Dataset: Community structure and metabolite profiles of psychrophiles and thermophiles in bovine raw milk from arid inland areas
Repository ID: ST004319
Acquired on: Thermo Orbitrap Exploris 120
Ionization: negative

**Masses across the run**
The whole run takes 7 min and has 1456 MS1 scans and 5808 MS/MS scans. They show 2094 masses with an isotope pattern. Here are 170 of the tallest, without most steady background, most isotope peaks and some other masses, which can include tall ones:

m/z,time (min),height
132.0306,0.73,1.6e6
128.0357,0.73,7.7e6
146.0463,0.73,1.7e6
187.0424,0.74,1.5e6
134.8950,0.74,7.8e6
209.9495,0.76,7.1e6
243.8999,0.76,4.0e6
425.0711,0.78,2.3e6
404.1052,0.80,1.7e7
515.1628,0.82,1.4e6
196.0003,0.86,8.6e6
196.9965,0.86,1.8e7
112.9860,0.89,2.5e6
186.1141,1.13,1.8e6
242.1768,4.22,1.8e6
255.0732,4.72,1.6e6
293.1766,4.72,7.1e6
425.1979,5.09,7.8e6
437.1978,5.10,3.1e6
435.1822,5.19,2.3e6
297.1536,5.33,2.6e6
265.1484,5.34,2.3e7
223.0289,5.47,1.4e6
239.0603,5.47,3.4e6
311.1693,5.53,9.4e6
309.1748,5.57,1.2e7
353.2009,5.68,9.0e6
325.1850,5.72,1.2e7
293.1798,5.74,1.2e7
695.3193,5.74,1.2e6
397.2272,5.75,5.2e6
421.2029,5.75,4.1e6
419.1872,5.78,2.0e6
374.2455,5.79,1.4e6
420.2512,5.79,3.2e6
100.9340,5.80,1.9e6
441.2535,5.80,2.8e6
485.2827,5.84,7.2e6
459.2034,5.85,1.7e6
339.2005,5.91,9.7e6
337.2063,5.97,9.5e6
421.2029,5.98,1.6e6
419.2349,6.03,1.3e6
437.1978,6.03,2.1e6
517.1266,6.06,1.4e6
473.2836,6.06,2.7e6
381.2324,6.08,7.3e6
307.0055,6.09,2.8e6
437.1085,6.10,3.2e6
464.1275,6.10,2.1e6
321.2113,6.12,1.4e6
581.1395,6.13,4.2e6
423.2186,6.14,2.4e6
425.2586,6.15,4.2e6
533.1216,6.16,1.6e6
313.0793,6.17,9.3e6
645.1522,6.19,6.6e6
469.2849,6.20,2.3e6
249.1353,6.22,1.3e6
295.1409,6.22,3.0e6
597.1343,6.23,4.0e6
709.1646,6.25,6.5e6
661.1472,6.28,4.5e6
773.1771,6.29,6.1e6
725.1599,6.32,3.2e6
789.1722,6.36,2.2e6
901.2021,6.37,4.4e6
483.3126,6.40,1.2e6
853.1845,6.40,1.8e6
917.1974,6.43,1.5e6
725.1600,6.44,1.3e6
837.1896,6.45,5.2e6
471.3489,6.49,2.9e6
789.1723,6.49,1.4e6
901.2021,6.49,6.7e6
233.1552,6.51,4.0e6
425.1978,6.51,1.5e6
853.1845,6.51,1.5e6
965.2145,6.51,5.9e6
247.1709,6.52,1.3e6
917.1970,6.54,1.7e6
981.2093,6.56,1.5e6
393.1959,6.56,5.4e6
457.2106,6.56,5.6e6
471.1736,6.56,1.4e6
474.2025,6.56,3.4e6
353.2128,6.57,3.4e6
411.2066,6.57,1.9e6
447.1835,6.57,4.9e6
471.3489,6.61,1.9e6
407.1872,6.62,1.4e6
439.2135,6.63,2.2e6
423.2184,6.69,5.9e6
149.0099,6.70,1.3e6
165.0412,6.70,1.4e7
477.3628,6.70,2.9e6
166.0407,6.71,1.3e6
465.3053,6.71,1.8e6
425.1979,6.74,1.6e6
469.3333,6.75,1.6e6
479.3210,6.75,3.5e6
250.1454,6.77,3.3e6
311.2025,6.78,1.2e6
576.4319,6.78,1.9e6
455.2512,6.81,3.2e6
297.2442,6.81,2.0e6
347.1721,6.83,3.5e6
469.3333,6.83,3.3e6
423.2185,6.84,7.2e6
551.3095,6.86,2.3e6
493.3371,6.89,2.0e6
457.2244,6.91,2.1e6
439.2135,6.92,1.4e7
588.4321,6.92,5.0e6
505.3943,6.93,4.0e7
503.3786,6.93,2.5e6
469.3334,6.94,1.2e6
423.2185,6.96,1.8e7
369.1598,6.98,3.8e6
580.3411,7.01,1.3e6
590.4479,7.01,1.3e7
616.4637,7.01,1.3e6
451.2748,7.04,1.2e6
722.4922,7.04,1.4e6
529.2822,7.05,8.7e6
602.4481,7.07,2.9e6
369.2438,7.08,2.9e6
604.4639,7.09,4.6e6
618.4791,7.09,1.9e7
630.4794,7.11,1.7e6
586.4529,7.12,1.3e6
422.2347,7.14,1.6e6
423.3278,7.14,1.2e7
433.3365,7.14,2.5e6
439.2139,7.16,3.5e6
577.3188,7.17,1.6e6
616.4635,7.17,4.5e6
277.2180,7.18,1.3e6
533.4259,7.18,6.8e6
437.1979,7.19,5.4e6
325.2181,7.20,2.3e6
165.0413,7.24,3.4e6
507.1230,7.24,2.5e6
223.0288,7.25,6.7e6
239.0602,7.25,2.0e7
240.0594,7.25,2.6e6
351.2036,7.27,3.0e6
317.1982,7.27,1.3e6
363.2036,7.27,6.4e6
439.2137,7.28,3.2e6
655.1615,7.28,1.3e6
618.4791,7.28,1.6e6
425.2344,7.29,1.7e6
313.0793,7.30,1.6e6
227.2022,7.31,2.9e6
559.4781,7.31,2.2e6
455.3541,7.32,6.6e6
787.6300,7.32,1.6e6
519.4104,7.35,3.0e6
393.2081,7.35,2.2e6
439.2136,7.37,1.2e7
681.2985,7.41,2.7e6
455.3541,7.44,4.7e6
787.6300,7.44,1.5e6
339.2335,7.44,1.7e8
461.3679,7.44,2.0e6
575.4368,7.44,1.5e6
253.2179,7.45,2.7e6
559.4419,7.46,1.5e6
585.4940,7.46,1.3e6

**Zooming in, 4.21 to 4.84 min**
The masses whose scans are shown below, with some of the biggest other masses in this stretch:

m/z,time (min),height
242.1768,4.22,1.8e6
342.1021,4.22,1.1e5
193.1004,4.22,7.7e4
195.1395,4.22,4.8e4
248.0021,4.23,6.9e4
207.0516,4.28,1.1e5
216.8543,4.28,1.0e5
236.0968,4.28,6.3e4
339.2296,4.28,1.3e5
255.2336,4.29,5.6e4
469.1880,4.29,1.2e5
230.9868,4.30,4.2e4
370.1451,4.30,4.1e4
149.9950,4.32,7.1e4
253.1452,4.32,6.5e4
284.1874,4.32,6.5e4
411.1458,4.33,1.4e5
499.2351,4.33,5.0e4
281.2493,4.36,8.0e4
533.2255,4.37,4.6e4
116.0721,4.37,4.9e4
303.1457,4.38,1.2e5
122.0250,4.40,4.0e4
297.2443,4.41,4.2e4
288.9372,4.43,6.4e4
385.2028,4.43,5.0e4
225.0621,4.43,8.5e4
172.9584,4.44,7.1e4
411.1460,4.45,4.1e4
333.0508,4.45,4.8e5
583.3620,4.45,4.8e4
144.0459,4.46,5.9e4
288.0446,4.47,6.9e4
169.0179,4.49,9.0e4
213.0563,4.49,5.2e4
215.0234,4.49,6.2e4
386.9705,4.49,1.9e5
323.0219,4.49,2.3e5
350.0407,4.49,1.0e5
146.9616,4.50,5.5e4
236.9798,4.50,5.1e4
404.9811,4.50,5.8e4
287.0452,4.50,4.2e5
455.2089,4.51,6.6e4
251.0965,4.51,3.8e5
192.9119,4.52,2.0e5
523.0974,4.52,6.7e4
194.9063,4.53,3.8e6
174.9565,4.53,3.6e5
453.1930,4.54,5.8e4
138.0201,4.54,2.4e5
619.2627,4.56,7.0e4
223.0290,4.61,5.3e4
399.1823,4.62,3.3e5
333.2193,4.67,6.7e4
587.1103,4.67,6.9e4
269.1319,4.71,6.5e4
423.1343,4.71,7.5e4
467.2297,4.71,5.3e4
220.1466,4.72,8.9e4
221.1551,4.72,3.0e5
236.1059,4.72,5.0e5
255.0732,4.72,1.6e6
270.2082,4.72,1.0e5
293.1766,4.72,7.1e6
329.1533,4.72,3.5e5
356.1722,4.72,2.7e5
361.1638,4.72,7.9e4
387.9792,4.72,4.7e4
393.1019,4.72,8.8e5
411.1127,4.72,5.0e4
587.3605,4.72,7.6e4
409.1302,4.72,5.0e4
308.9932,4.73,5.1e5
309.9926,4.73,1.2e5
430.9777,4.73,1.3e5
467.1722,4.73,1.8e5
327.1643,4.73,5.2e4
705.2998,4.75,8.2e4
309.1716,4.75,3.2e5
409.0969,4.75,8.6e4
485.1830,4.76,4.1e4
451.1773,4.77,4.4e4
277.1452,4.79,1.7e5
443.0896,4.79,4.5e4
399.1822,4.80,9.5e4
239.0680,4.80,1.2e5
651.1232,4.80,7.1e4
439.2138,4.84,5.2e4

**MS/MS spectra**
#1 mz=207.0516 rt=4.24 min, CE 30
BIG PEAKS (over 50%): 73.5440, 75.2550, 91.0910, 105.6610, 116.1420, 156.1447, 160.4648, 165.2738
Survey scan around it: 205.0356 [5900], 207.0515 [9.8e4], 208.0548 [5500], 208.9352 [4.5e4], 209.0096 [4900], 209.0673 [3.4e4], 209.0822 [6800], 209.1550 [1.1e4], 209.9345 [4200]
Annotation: Best ion formula, uncertain: C7H11O7-. Much of the strong signal is not assigned to this ion.

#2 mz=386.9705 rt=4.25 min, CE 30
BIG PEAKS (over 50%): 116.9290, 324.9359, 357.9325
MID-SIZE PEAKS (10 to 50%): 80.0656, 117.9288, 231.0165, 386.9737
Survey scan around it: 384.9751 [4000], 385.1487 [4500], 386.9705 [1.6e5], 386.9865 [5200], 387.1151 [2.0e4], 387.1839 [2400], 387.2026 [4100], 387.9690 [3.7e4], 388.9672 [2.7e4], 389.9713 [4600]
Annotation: Likely inorganic or metal-containing ion. (p = 0.80)

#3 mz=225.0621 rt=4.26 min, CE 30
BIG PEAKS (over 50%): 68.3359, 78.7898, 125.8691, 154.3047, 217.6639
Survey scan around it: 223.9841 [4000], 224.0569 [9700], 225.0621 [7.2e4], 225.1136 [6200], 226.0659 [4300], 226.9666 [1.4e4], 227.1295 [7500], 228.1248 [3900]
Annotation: Ion formula C7H13O8-; adduct and structure open. A better scan would help confirm this. Much of the strong signal is not assigned to this ion.

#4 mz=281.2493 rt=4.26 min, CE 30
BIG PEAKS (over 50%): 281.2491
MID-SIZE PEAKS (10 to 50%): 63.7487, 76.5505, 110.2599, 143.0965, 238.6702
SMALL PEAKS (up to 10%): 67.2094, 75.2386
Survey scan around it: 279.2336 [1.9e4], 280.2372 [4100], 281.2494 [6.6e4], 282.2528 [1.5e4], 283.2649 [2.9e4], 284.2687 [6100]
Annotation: Ion formula C18H33O2-; adduct and structure open. A better scan would help confirm this.

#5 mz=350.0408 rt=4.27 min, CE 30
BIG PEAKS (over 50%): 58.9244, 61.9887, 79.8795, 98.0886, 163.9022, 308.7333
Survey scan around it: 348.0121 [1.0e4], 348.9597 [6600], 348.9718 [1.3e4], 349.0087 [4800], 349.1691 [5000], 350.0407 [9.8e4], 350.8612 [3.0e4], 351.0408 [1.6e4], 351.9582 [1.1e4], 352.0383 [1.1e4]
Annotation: Likely inorganic or metal-containing ion. (p = 0.65)

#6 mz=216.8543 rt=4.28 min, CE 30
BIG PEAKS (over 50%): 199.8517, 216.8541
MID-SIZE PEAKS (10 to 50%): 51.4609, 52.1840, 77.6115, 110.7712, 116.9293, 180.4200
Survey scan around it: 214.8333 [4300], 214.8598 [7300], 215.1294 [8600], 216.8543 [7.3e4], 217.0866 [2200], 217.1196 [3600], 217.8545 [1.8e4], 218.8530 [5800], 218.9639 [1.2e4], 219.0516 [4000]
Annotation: Likely inorganic or metal-containing ion. (p = 0.80)

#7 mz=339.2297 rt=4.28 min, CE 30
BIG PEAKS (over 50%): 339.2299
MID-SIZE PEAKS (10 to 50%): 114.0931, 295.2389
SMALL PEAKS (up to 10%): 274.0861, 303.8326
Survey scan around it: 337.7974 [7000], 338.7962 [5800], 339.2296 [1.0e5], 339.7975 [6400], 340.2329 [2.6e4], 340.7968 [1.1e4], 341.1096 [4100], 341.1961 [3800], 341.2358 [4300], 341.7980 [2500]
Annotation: C18H31N2O4-; most likely C18H32N2O4 as [M-H]-. No structure assigned. (p = 0.72).
Fragment ions: 114.0931 C6H12NO-; 295.2389 C17H31N2O2- loss of CO2; 339.2299 C18H31N2O4- precursor
Structure candidates for C18H32N2O4 [M-H]-, most likely first: CCCCCCCCCCCC1=NCC[N+]1(CC(=O)[O-])CC(=O)O 37%; CCC(CC)(C(=O)O)C(=O)N1CCC(CC)(N2CCOCC2)CC1 5%; not listed 58%

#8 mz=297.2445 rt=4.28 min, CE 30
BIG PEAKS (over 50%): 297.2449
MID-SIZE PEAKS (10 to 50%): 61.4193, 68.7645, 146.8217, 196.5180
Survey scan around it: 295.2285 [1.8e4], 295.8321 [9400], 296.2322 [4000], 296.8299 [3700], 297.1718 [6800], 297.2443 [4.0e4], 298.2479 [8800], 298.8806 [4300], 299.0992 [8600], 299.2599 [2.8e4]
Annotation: Best ion formula, uncertain: C18H33O3-. A better scan would help confirm this.

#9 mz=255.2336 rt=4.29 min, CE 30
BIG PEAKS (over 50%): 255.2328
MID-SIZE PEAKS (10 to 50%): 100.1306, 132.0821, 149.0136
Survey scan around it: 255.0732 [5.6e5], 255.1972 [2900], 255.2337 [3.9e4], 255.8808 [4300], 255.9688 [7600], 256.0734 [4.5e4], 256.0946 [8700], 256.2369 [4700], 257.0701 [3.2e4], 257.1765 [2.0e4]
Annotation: Ion formula C16H31O2-; adduct and structure open. The spectrum may be mixed.

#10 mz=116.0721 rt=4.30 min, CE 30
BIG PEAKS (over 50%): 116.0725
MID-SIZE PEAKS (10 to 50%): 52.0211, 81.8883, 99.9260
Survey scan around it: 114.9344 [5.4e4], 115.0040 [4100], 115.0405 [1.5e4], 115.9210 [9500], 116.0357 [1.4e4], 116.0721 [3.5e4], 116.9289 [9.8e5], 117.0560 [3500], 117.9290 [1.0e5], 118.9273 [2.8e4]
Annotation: C5H10NO2-; most likely C5H11NO2 as [M-H]-. No structure assigned.

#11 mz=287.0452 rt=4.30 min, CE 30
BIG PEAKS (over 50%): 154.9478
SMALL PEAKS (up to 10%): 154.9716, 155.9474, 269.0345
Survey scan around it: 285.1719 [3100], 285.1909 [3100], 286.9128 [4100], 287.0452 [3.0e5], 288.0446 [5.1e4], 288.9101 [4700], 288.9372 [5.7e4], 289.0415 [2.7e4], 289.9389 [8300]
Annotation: Likely inorganic or metal-containing ion. (p = 0.80)

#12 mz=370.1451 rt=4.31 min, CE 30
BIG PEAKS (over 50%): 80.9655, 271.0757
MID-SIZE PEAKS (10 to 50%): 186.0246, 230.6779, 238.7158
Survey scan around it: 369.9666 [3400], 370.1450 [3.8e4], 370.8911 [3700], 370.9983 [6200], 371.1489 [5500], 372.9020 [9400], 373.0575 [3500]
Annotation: Best ion formula, uncertain: C16H24N3O5S-. (p = 0.54).
Fragment ions: 80.9655 HO3S-; 271.0757 C11H15N2O4S- loss of C5H9NO

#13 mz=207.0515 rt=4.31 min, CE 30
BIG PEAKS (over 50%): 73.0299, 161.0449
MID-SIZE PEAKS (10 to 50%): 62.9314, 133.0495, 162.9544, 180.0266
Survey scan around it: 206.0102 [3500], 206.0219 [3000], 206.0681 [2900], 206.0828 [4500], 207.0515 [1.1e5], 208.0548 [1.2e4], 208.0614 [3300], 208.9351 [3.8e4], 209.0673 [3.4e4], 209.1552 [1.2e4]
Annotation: Ion formula C7H11O7-; adduct and structure open. A better scan would help confirm this.

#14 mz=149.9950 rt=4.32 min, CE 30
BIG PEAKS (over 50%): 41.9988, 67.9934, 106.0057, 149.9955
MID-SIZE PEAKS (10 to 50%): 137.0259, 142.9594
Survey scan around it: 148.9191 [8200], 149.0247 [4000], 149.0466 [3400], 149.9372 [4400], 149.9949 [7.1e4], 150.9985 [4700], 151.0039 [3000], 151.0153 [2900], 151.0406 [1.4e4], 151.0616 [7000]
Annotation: Best ion formula, uncertain: C5N3O3-.

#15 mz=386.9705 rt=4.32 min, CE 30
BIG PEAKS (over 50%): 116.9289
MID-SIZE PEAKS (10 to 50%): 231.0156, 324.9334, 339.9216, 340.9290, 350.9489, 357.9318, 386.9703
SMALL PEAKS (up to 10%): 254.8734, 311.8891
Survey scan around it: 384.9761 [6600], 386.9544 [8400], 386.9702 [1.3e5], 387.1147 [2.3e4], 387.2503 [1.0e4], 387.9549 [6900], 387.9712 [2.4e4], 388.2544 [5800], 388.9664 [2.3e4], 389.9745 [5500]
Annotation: Likely inorganic or metal-containing ion. (p = 0.80)

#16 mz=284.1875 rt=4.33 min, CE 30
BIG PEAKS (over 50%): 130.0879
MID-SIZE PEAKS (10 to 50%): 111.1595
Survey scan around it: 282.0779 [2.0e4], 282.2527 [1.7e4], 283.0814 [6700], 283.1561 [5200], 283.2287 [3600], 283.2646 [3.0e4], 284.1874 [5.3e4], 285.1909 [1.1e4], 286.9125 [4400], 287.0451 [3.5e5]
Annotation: C15H26NO4-; most likely C15H27NO4 as [M-H]-. No structure assigned. A better scan would help confirm this. (p = 0.74).
Fragment ions: 130.0879 C6H12NO2-

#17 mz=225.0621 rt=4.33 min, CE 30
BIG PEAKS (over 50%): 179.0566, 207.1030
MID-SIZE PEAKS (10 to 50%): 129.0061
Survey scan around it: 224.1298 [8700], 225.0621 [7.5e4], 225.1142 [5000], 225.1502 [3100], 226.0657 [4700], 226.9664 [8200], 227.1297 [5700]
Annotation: Ion formula C7H13O8-; adduct and structure open.

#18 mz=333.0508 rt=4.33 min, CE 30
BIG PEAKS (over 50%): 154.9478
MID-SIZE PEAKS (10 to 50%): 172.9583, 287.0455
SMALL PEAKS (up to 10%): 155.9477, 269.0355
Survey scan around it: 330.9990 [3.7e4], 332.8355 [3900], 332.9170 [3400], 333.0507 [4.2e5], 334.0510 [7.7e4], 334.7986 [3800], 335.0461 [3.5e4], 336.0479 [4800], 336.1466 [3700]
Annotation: Likely inorganic or metal-containing ion. (p = 0.80)

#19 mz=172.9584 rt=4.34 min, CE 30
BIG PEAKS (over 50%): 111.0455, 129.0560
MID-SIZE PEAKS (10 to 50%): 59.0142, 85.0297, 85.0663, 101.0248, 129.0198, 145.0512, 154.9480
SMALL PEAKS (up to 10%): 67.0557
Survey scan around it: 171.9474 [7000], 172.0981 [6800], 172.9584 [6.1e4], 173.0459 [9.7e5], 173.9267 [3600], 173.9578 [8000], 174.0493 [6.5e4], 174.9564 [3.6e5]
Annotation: Mass differences fit H2O to 154.9480. The spectrum may be mixed.

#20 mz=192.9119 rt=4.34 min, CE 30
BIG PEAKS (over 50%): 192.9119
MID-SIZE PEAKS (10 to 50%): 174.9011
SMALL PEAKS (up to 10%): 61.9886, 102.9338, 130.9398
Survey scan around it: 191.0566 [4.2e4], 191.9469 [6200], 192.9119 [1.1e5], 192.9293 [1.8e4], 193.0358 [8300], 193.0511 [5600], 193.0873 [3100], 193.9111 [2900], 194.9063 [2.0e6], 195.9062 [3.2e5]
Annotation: Likely inorganic or metal-containing ion. (p = 0.80)

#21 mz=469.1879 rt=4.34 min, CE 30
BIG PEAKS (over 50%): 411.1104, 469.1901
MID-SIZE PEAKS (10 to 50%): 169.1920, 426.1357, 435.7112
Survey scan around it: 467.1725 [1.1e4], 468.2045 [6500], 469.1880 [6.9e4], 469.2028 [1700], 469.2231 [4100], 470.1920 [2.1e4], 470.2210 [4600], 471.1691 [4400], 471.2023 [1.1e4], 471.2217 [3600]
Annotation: Best ion formula, uncertain: C26H29O8-.

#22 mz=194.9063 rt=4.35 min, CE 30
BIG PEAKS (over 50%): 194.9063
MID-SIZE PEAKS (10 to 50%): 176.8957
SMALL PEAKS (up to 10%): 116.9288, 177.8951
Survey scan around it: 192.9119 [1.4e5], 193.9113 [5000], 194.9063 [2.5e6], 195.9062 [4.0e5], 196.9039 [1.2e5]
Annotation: Likely inorganic or metal-containing ion. (p = 0.80)

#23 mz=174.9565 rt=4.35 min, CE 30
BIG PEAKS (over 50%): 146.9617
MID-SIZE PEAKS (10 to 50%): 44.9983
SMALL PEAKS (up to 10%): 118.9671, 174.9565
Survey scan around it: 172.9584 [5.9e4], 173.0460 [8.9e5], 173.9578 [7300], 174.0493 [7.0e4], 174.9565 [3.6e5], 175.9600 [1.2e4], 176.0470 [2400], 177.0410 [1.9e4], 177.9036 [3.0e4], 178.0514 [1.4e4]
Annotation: Likely inorganic or metal-containing ion. (p = 0.80)

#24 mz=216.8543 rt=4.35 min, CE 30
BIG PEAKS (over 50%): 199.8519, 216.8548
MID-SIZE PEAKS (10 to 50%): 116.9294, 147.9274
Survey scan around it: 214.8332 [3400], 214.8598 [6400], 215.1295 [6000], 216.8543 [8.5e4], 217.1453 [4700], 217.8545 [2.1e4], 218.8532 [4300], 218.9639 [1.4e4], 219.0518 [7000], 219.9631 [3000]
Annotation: Likely inorganic or metal-containing ion. A better scan would help confirm this. (p = 0.78)

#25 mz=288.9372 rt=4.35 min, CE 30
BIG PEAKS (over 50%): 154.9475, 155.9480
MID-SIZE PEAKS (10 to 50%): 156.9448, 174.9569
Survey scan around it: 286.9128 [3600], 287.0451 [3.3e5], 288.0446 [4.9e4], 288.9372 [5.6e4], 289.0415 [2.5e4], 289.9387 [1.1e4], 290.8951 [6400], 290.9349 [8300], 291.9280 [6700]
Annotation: Likely inorganic or metal-containing ion. (p = 0.80)

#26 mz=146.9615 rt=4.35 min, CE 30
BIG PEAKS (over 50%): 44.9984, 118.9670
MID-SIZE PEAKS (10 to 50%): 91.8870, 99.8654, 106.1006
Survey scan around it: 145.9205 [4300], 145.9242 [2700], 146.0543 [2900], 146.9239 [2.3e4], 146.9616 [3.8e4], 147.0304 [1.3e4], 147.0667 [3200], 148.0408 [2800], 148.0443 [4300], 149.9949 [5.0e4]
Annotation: Likely inorganic or metal-containing ion. (p = 0.65) The spectrum may be mixed.

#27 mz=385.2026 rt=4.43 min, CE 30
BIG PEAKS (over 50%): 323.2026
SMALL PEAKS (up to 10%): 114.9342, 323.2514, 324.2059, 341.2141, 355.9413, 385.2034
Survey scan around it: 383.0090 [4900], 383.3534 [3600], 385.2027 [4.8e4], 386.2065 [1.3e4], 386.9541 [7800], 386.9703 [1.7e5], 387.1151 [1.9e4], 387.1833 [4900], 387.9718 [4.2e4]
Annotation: Ion formula C23H29O5-; adduct and structure open. (p = 0.92).
Fragment ions: 323.2026 C22H27O2- loss of CH2O3; 341.2141 C22H29O3- loss of CO2; 385.2034 C23H29O5- precursor
Structure candidates for C23H30O5 [M-H]-, most likely first: CC12CCC(=O)C=C1C1CC1C1C3CCC(O)(CCC(=O)O)C3(C)CC3OC312 20%; O=C(O)CCc1cccc2c1OC1CC(O)C(C=CC(O)C3CCCCC3)C21 10%; CC(=CCCC1(C)C=Cc2c(cc(C)c(C(=O)O)c2O)O1)CC=CC(C)(C)O 6%; not listed 64%

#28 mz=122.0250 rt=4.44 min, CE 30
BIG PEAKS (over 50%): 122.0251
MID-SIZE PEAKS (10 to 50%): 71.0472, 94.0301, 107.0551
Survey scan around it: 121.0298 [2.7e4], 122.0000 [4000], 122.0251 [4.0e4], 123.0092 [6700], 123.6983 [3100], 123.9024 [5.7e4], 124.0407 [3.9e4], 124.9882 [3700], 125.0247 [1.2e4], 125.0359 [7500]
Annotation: C6H4NO2-; most likely C6H5NO2 as [M-H]-. No structure assigned. (p = 0.91).
Fragment ions: 94.0301 C5H4NO- loss of CO; 122.0251 C6H4NO2- precursor
Structure candidates for C6H5NO2 [M-H]-, most likely first: 5-iminocyclohex-3-ene-1,2-dione, N=C1C=CC(=O)C(=O)C1 9%; 5-hydroxypyridine-2-carbaldehyde, O=Cc1ccc(O)cn1 4%; not listed 87%

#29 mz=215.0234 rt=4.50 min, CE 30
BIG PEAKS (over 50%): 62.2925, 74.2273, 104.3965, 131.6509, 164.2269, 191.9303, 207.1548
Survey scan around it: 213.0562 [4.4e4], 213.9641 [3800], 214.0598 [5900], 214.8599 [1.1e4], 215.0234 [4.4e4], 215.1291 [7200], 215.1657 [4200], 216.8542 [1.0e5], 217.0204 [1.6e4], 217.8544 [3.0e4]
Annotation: Best ion formula, uncertain: C8H8ClN2O3-. This ion alone may not settle the call. Much of the strong signal is not assigned to this ion.

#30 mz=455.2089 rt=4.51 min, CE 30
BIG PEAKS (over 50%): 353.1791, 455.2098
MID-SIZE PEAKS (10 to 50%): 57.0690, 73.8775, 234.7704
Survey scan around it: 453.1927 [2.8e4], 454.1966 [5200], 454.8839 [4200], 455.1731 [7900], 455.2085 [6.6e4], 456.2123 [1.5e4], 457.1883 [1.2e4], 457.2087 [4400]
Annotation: Best ion formula, uncertain: C26H31O7-.

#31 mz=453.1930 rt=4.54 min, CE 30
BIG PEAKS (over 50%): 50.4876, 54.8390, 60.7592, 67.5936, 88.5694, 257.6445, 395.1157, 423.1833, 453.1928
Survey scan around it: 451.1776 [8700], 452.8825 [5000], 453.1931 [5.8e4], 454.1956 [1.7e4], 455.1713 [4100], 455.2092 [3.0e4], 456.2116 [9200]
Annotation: Best ion formula, uncertain: C26H29O7-. A better scan would help confirm this. Much of the strong signal is not assigned to this ion.

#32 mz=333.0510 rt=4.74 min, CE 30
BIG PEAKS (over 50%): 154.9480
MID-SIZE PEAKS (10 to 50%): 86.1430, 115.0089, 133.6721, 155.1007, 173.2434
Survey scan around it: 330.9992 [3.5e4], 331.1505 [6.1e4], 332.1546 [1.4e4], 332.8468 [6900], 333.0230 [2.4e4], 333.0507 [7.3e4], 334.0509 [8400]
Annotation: Likely inorganic or metal-containing ion. A better scan would help confirm this. (p = 0.78)

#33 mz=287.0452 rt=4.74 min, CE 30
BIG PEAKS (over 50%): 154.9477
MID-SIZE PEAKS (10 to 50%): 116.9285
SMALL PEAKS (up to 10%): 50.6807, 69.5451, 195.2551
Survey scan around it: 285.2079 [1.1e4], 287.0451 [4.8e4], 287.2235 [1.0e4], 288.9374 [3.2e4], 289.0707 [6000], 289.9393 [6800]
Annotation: Likely inorganic or metal-containing ion. A better scan would help confirm this. (p = 0.78)

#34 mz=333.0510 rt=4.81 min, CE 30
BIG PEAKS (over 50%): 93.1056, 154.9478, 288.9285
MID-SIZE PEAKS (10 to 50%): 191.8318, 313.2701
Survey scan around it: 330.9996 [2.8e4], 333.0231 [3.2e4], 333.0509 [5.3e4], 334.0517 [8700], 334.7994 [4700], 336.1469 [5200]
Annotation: Likely inorganic or metal-containing ion. (p = 0.65)

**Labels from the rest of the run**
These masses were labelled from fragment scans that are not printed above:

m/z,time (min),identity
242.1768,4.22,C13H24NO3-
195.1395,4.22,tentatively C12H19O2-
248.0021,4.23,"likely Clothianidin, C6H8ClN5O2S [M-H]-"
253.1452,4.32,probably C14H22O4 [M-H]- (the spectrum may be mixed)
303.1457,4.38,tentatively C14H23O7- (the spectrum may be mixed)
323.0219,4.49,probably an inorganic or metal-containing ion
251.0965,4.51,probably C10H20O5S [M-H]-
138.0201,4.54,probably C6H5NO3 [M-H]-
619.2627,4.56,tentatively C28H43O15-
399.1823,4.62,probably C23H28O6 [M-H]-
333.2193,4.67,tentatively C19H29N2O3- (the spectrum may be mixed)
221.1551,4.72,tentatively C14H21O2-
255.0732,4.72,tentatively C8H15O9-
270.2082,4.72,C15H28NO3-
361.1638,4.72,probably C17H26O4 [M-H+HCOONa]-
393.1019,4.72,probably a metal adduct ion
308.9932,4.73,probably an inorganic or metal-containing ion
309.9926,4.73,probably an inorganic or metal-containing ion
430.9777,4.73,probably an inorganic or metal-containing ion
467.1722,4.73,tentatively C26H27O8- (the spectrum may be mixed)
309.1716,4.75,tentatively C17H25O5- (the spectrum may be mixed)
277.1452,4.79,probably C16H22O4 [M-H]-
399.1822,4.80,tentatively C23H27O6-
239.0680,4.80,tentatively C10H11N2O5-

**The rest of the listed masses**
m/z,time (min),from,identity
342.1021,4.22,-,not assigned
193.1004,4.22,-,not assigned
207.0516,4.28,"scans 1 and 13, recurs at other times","tentatively C7H11O7- (the spectrum may be mixed) (perhaps background, or a peak's tail)"
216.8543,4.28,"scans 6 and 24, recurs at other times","probably an inorganic or metal-containing ion (perhaps background, or a peak's tail)"
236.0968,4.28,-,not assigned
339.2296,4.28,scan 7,probably C18H32N2O4 [M-H]-
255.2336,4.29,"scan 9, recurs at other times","probably C16H31O2- (the spectrum may be mixed) (perhaps background, or a peak's tail)"
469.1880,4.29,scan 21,tentatively C26H29O8-
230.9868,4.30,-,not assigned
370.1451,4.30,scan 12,tentatively C16H24N3O5S-
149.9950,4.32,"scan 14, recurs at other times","tentatively C5N3O3- (perhaps background, or a peak's tail)"
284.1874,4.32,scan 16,probably C15H27NO4 [M-H]-
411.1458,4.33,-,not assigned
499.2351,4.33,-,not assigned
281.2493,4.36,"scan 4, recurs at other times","probably C18H33O2- (perhaps background, or a peak's tail)"
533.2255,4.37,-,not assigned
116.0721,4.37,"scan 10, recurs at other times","probably C5H11NO2 [M-H]- (perhaps background, or a peak's tail)"
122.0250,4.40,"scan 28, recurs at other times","probably C6H5NO2 [M-H]- (perhaps background, or a peak's tail)"
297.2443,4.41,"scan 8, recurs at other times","tentatively C18H33O3- (perhaps background, or a peak's tail)"
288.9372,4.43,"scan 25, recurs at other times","probably an inorganic or metal-containing ion (perhaps background, or a peak's tail)"
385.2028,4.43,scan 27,C23H29O5-
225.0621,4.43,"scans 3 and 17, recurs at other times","probably C7H13O8- (the spectrum may be mixed) (perhaps background, or a peak's tail)"
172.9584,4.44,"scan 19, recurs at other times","not assigned (perhaps background, or a peak's tail)"
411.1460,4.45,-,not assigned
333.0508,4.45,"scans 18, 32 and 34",probably an inorganic or metal-containing ion
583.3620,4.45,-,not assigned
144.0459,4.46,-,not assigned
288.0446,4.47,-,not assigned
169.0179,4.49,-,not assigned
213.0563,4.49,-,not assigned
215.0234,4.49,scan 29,tentatively C8H8ClN2O3- (the spectrum may be mixed)
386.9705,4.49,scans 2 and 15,probably an inorganic or metal-containing ion
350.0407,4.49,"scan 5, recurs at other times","probably an inorganic or metal-containing ion (perhaps background, or a peak's tail)"
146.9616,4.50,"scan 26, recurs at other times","probably an inorganic or metal-containing ion (perhaps background, or a peak's tail)"
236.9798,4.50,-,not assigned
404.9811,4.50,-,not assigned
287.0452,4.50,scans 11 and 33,probably an inorganic or metal-containing ion
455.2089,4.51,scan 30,tentatively C26H31O7-
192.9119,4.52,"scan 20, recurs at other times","probably an inorganic or metal-containing ion (perhaps background, or a peak's tail)"
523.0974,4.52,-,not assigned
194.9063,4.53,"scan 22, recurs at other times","probably an inorganic or metal-containing ion (perhaps background, or a peak's tail)"
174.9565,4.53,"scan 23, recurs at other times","probably an inorganic or metal-containing ion (perhaps background, or a peak's tail)"
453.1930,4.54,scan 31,tentatively C26H29O7- (the spectrum may be mixed)
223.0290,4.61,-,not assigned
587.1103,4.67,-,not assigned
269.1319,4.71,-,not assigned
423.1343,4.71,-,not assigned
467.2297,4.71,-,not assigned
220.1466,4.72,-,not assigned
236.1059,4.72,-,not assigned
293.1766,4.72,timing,probably [M-H]- of the molecule that gives 361.1638 (C17H26O4)
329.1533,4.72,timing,probably [M+Cl]- of the molecule that gives 361.1638 (C17H26O4)
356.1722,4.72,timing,probably [M+NO3]- of the molecule that gives 361.1638 (C17H26O4)
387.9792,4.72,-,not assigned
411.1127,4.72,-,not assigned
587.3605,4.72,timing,probably [2M-H]- of the molecule that gives 361.1638 (C17H26O4)
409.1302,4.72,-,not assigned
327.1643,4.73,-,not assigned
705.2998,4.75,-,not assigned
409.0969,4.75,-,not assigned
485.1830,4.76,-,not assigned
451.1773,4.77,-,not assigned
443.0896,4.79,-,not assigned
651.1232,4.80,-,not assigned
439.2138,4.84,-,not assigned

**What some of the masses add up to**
- At 4.72 min, 5 masses probably come from one molecule, C17H26O4: 361.1638 [M-H+HCOONa]-, 293.1766 [M-H]-, 329.1533 [M+Cl]-, 356.1722 [M+NO3]- and 587.3605 [2M-H]-.